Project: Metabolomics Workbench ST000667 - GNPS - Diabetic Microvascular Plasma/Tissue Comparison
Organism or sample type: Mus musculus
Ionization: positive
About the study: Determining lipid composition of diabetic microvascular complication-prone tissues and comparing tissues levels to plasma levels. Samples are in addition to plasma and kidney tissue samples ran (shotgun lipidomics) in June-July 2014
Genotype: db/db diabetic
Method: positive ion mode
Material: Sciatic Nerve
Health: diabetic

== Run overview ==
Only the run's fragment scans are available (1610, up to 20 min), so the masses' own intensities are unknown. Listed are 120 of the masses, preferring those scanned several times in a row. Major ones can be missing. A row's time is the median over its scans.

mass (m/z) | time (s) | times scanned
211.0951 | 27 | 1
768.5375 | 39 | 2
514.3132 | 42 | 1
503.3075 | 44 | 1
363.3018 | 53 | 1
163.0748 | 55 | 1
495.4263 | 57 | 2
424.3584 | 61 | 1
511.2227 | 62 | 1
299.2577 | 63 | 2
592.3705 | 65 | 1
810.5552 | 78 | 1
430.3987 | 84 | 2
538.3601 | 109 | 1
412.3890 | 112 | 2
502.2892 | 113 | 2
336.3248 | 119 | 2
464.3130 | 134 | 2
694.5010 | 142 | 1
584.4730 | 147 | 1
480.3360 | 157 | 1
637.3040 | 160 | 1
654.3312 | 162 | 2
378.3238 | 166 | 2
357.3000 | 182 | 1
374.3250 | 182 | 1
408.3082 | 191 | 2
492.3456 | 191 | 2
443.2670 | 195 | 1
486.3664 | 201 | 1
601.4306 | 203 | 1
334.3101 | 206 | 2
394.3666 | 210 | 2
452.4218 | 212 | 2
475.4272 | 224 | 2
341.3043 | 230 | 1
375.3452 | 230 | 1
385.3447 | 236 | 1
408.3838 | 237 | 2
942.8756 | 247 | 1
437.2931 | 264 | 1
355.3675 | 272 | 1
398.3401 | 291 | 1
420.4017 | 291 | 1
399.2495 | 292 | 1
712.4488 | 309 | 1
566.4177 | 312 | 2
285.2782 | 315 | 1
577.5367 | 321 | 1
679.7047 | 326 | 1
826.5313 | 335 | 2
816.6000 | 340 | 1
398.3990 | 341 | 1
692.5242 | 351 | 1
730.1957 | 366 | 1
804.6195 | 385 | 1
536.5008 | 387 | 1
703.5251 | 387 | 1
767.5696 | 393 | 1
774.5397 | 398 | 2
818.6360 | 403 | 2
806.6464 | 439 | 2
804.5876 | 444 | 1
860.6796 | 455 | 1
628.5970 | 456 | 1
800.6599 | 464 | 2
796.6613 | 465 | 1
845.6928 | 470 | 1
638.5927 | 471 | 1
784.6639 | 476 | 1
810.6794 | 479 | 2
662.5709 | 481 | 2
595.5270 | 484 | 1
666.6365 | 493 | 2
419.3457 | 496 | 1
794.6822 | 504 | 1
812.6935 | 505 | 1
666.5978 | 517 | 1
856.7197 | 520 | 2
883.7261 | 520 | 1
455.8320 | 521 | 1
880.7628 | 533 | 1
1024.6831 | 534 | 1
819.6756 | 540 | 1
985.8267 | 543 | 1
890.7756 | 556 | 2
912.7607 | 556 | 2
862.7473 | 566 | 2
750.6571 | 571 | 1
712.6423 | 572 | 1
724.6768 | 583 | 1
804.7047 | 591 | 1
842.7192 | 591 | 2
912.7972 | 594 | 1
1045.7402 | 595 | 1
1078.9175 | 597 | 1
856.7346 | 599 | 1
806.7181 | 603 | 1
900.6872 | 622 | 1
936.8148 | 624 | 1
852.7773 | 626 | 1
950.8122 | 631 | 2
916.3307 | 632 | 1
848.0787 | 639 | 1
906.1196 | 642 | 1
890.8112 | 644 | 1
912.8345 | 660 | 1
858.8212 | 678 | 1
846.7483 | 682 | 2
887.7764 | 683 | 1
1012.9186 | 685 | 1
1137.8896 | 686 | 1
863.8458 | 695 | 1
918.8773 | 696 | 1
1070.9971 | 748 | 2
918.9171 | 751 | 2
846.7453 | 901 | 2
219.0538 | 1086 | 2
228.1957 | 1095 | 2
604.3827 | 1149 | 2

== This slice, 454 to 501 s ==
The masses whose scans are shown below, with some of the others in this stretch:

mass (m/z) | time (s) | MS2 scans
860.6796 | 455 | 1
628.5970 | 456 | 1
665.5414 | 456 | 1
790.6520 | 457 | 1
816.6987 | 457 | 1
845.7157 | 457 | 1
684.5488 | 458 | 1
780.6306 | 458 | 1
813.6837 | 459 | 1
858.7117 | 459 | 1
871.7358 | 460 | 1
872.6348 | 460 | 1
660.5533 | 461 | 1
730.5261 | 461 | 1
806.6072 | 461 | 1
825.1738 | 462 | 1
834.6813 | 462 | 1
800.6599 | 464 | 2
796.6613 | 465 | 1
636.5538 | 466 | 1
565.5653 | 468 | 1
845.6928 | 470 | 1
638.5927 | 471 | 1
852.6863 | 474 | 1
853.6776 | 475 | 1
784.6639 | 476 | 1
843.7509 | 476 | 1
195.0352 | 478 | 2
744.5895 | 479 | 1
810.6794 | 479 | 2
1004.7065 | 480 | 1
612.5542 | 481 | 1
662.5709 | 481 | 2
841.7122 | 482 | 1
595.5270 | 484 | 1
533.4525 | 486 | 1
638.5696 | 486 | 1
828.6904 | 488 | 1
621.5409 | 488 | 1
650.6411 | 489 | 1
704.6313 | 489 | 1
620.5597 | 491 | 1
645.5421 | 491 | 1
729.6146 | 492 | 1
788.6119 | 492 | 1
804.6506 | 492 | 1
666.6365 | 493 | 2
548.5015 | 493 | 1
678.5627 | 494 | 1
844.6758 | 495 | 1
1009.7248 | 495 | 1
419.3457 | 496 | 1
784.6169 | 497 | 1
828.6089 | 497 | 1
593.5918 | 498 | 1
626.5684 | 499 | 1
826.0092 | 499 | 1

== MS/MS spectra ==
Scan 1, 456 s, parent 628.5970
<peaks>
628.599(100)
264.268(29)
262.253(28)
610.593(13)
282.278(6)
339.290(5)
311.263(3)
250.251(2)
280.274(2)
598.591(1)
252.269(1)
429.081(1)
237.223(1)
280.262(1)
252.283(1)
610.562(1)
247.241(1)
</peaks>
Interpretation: The ion is C42H78NO2+. Confidence 0.99.
Fragment ions: m/z 237.223 C16H29O+; m/z 252.269 C17H34N+; m/z 262.253 C18H32N+; m/z 264.268 C18H34N+; m/z 311.263 C22H33N+•; m/z 598.591 C41H76NO+; m/z 610.593 C42H76NO+; m/z 628.599 C42H78NO2+ precursor

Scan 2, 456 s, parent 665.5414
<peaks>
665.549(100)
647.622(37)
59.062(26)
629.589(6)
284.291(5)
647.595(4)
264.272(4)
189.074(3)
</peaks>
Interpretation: Likely inorganic or metal-containing ion. Confidence 0.80.

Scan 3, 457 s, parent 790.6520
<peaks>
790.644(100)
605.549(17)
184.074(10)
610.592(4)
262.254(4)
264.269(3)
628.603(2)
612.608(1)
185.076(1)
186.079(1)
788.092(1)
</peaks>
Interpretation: Neutral losses: C6H10O5 to 628.603, C6H12O6 to 610.592.

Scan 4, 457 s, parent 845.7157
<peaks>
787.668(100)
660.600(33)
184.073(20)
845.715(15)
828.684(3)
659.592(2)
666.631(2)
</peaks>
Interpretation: Probably HexCer 42:1;O3, C48H93NO9, as [M+NH4]+. This scan alone may not settle the call. Confidence 0.73.
Fragment ions: m/z 787.668 C46H91O9+; m/z 845.715 C48H97N2O9+ precursor

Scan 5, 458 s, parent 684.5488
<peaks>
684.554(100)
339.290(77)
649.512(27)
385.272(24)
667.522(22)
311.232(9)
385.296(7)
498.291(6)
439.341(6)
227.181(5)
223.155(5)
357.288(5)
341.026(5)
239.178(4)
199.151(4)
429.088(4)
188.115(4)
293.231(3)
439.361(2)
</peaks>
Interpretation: Likely formula C43H70O5 ([M+NH4]+, ion C43H74NO5+).

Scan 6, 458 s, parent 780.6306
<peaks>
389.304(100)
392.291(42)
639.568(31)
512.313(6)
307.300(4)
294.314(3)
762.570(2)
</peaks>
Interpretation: Probably HexCer 38:0;O2, C44H87NO8, as [M+Na]+. This ion alone may not settle the call. Confidence 0.78.

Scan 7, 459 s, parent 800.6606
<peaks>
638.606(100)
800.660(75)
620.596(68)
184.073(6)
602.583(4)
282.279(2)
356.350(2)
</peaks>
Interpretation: Probably HexCer 40:1;O3, C46H89NO9, as [M+H]+. Confidence 0.88.
Fragment ions: m/z 620.596 C40H78NO3+; m/z 638.606 C40H80NO4+; m/z 800.660 C46H90NO9+ precursor

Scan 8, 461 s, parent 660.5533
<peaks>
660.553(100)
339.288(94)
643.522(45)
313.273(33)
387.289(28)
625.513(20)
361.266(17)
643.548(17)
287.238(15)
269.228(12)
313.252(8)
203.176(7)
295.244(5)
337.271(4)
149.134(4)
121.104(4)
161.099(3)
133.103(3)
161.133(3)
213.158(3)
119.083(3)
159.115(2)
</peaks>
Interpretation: The ion is C41H74NO5+. Confidence 1.00. Likely class: Glycerolipids.
Fragment ions: m/z 149.134 C11H17+; m/z 269.228 C20H29+; m/z 287.238 C20H31O+; m/z 295.244 C22H31+; m/z 313.252 C22H33O+; m/z 313.273 C19H37O3+; m/z 339.288 C21H39O3+; m/z 387.289 C25H39O3+; m/z 660.553 C41H74NO5+ precursor

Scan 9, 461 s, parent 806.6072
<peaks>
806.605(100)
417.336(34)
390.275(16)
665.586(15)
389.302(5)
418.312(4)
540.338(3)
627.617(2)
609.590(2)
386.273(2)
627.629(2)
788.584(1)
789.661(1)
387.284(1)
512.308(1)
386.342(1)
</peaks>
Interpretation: Likely formula C47H84NO7P ([M+H]+, ion C47H85NO7P+). Confidence 0.97. Likely class: Glycerophospholipids.
Fragment ions: m/z 390.275 C20H41NO4P+; m/z 417.336 C27H45O3+; m/z 806.605 C47H85NO7P+ precursor

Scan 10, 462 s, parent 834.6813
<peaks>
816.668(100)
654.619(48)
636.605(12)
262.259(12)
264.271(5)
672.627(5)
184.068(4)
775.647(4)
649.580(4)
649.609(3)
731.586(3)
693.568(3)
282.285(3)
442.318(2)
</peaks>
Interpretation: Likely formula C50H91NO8 ([M+H]+, ion C50H92NO8+). Confidence 0.94. Likely class: Sphingolipids.
Fragment ions: m/z 264.271 C18H34N+; m/z 654.619 C44H80NO2+; m/z 672.627 C44H82NO3+; m/z 775.647 C48H87O7+; m/z 816.668 C50H90NO7+

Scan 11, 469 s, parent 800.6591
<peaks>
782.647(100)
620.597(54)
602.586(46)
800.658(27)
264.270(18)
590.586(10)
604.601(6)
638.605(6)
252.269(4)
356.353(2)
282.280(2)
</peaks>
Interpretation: Likely formula C46H89NO9 ([M+H]+, ion C46H90NO9+). Confidence 1.00. Likely class: Fatty Acyls.
Fragment ions: m/z 264.270 C18H34N+; m/z 590.586 C39H76NO2+; m/z 602.586 C40H76NO2+; m/z 604.601 C40H78NO2+; m/z 620.597 C40H78NO3+; m/z 638.605 C40H80NO4+; m/z 782.647 C46H88NO8+; m/z 800.658 C46H90NO9+ precursor

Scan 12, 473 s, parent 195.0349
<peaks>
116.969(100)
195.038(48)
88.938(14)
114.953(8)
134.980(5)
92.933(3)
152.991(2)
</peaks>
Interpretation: Likely inorganic or metal-containing ion. Confidence 0.80.

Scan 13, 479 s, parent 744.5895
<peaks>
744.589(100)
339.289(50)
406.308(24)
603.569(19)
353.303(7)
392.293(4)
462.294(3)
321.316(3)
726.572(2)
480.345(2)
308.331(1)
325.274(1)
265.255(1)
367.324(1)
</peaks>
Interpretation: Likely formula C42H82NO7P ([M+H]+, ion C42H83NO7P+). Confidence 0.99. Likely class: Glycerophospholipids.
Fragment ions: m/z 321.316 C22H41O+; m/z 339.289 C21H39O3+; m/z 353.303 C22H41O3+; m/z 392.293 C20H43NO4P+; m/z 406.308 C21H45NO4P+; m/z 603.569 C40H75O3+; m/z 744.589 C42H83NO7P+ precursor

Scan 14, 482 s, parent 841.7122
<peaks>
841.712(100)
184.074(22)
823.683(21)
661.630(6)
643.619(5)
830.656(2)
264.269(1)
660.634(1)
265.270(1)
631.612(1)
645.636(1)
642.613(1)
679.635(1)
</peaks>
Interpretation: Lipid: SM 44:2;O2 (C49H97N2O6P, [M+H]+).
Fragment ions: m/z 184.074 C5H15NO4P+; m/z 264.269 C18H34N+; m/z 823.683 C49H94NO6P+•; m/z 841.712 C49H98N2O6P+ precursor

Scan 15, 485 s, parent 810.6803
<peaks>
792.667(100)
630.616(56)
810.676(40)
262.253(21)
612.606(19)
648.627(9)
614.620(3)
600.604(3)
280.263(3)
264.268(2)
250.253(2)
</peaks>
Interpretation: The ion is C48H92NO8+.

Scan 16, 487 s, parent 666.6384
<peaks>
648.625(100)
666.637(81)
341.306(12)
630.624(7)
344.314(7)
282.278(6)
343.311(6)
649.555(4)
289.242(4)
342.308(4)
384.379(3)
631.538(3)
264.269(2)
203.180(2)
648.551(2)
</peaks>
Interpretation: The ion is C42H84NO4+. This scan alone may not settle the call.

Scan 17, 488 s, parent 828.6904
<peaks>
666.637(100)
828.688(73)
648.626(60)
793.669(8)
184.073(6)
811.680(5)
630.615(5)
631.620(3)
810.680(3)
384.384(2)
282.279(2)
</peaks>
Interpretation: Likely formula C48H93NO9 ([M+H]+, ion C48H94NO9+). Confidence 0.98. Likely class: Sphingolipids.
Fragment ions: m/z 630.615 C42H80NO2+; m/z 648.626 C42H82NO3+; m/z 666.637 C42H84NO4+; m/z 828.688 C48H94NO9+ precursor

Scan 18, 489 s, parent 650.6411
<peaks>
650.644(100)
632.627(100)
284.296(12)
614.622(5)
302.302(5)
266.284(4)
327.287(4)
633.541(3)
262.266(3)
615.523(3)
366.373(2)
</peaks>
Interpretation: Best formula C42H83NO3 as [M+H]+; not identified further.
Fragment ions: m/z 266.284 C18H36N+; m/z 284.296 C18H38NO+; m/z 614.622 C42H80NO+; m/z 650.644 C42H84NO3+ precursor

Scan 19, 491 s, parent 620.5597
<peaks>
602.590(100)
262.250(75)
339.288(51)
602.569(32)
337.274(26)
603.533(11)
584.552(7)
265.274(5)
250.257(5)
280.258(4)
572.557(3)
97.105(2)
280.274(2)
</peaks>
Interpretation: The ion is C39H74NO4+. Much of the strong signal is not assigned to this ion.

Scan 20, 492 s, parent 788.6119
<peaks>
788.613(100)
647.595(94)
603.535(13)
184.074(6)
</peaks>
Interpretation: The ion is C44H87NO8P+. Confidence 0.92. Likely class: Glycerophospholipids.
Fragment ions: m/z 184.074 C5H15NO4P+; m/z 603.535 C39H71O4+; m/z 788.613 C44H87NO8P+ precursor

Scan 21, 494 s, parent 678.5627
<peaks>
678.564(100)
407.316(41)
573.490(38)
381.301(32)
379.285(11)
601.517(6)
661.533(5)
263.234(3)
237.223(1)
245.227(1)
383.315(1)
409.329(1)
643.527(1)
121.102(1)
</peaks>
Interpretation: Likely formula C41H72O6 ([M+NH4]+, ion C41H76NO6+). Confidence 0.99. Likely class: Glycerolipids.
Fragment ions: m/z 379.285 C23H39O4+; m/z 381.301 C23H41O4+; m/z 407.316 C25H43O4+; m/z 573.490 C37H65O4+; m/z 601.517 C39H69O4+; m/z 678.564 C41H76NO6+ precursor

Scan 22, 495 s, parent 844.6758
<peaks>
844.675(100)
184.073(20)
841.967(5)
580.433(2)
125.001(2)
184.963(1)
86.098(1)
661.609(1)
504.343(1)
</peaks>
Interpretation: PC 40:1, C48H94NO8P, [M+H]+; phosphatidylcholine by its class-specific fragments.
Fragment ions: m/z 125.001 C2H6O4P+; m/z 184.073 C5H15NO4P+; m/z 580.433 C30H63NO7P+; m/z 844.675 C48H95NO8P+ precursor

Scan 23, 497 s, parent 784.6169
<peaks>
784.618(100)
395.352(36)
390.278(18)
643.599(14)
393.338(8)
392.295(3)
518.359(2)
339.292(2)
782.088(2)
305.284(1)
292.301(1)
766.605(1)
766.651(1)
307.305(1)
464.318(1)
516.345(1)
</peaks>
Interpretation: Likely formula C45H86NO7P ([M+H]+, ion C45H87NO7P+). Confidence 0.99. Likely class: Glycerophospholipids.
Fragment ions: m/z 339.292 C21H39O3+; m/z 393.338 C25H45O3+; m/z 395.352 C25H47O3+; m/z 518.359 C27H53NO6P+; m/z 784.618 C45H87NO7P+ precursor

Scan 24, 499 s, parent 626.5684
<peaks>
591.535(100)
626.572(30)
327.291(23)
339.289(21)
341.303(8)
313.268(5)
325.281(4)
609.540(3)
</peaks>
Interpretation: Level 3: DG 35:1 | C38H72O5 | [M+NH4]+. Sum composition; the individual chains are not resolved.
Fragment ions: m/z 327.291 C20H39O3+; m/z 339.289 C21H39O3+; m/z 591.535 C38H71O4+; m/z 626.572 C38H76NO5+ precursor

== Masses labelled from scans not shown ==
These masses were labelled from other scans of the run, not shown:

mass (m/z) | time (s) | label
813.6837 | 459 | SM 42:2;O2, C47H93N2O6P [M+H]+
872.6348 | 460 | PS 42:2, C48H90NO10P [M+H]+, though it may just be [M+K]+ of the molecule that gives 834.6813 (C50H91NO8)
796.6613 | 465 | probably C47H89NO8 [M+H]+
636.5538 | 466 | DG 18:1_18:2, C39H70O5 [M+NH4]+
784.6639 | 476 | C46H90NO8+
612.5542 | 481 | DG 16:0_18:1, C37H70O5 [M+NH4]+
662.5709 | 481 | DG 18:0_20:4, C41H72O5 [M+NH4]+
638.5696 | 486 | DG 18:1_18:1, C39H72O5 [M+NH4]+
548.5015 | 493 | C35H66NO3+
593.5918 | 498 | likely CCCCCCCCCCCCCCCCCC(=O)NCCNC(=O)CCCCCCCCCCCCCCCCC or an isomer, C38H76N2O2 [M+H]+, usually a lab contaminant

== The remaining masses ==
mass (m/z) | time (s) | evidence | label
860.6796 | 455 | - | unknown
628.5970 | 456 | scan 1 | C42H78NO2+
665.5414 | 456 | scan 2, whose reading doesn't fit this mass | unknown
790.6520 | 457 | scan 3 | unknown
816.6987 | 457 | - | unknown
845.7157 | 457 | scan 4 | likely HexCer 42:1;O3, C48H93NO9 [M+NH4]+
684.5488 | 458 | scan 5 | probably C43H70O5 [M+NH4]+
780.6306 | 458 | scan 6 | likely HexCer 38:0;O2, C44H87NO8 [M+Na]+
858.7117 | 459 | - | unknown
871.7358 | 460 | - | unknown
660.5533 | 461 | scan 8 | C41H74NO5+
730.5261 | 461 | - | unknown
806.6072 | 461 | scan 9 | probably C47H84NO7P [M+H]+
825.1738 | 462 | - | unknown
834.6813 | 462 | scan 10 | probably C50H91NO8 [M+H]+
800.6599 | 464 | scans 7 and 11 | likely HexCer 40:1;O3, C46H89NO9 [M+H]+
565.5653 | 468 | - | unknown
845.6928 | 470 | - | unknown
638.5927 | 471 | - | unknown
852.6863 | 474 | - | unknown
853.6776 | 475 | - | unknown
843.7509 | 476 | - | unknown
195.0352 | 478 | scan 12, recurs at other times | probably an inorganic or metal-containing ion (perhaps background, or a peak's tail)
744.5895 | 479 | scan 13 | probably C42H82NO7P [M+H]+
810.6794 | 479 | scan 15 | probably C48H92NO8+
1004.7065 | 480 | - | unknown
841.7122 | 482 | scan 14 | SM 44:2;O2, C49H97N2O6P [M+H]+
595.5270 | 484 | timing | probably [M+H]+ of the molecule that gives 612.5542 (DG 16:0_18:1)
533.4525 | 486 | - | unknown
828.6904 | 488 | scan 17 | probably C48H93NO9 [M+H]+
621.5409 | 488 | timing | probably [M+H]+ of the molecule that gives 638.5696 (DG 18:1_18:1)
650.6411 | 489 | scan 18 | probably C42H83NO3 [M+H]+
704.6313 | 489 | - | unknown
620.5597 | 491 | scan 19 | probably C39H74NO4+ (the spectrum may be mixed)
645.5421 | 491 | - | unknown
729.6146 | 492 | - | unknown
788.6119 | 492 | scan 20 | C44H87NO8P+
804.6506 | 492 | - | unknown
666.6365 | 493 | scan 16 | probably C42H84NO4+
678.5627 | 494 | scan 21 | probably C41H72O6 [M+NH4]+
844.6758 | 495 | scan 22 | PC 40:1, C48H94NO8P [M+H]+
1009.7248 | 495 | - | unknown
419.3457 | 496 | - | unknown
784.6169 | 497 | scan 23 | probably C45H86NO7P [M+H]+
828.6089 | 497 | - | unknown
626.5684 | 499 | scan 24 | DG 35:1, C38H72O5 [M+NH4]+
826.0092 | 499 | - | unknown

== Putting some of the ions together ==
- At 481 s, 2 masses probably come from one molecule, DG 16:0_18:1 (C37H70O5): 612.5542 [M+NH4]+ and 595.5270 [M+H]+.
- At 486 s, 2 masses probably come from one molecule, DG 18:1_18:1 (C39H72O5): 638.5696 [M+NH4]+ and 621.5409 [M+H]+.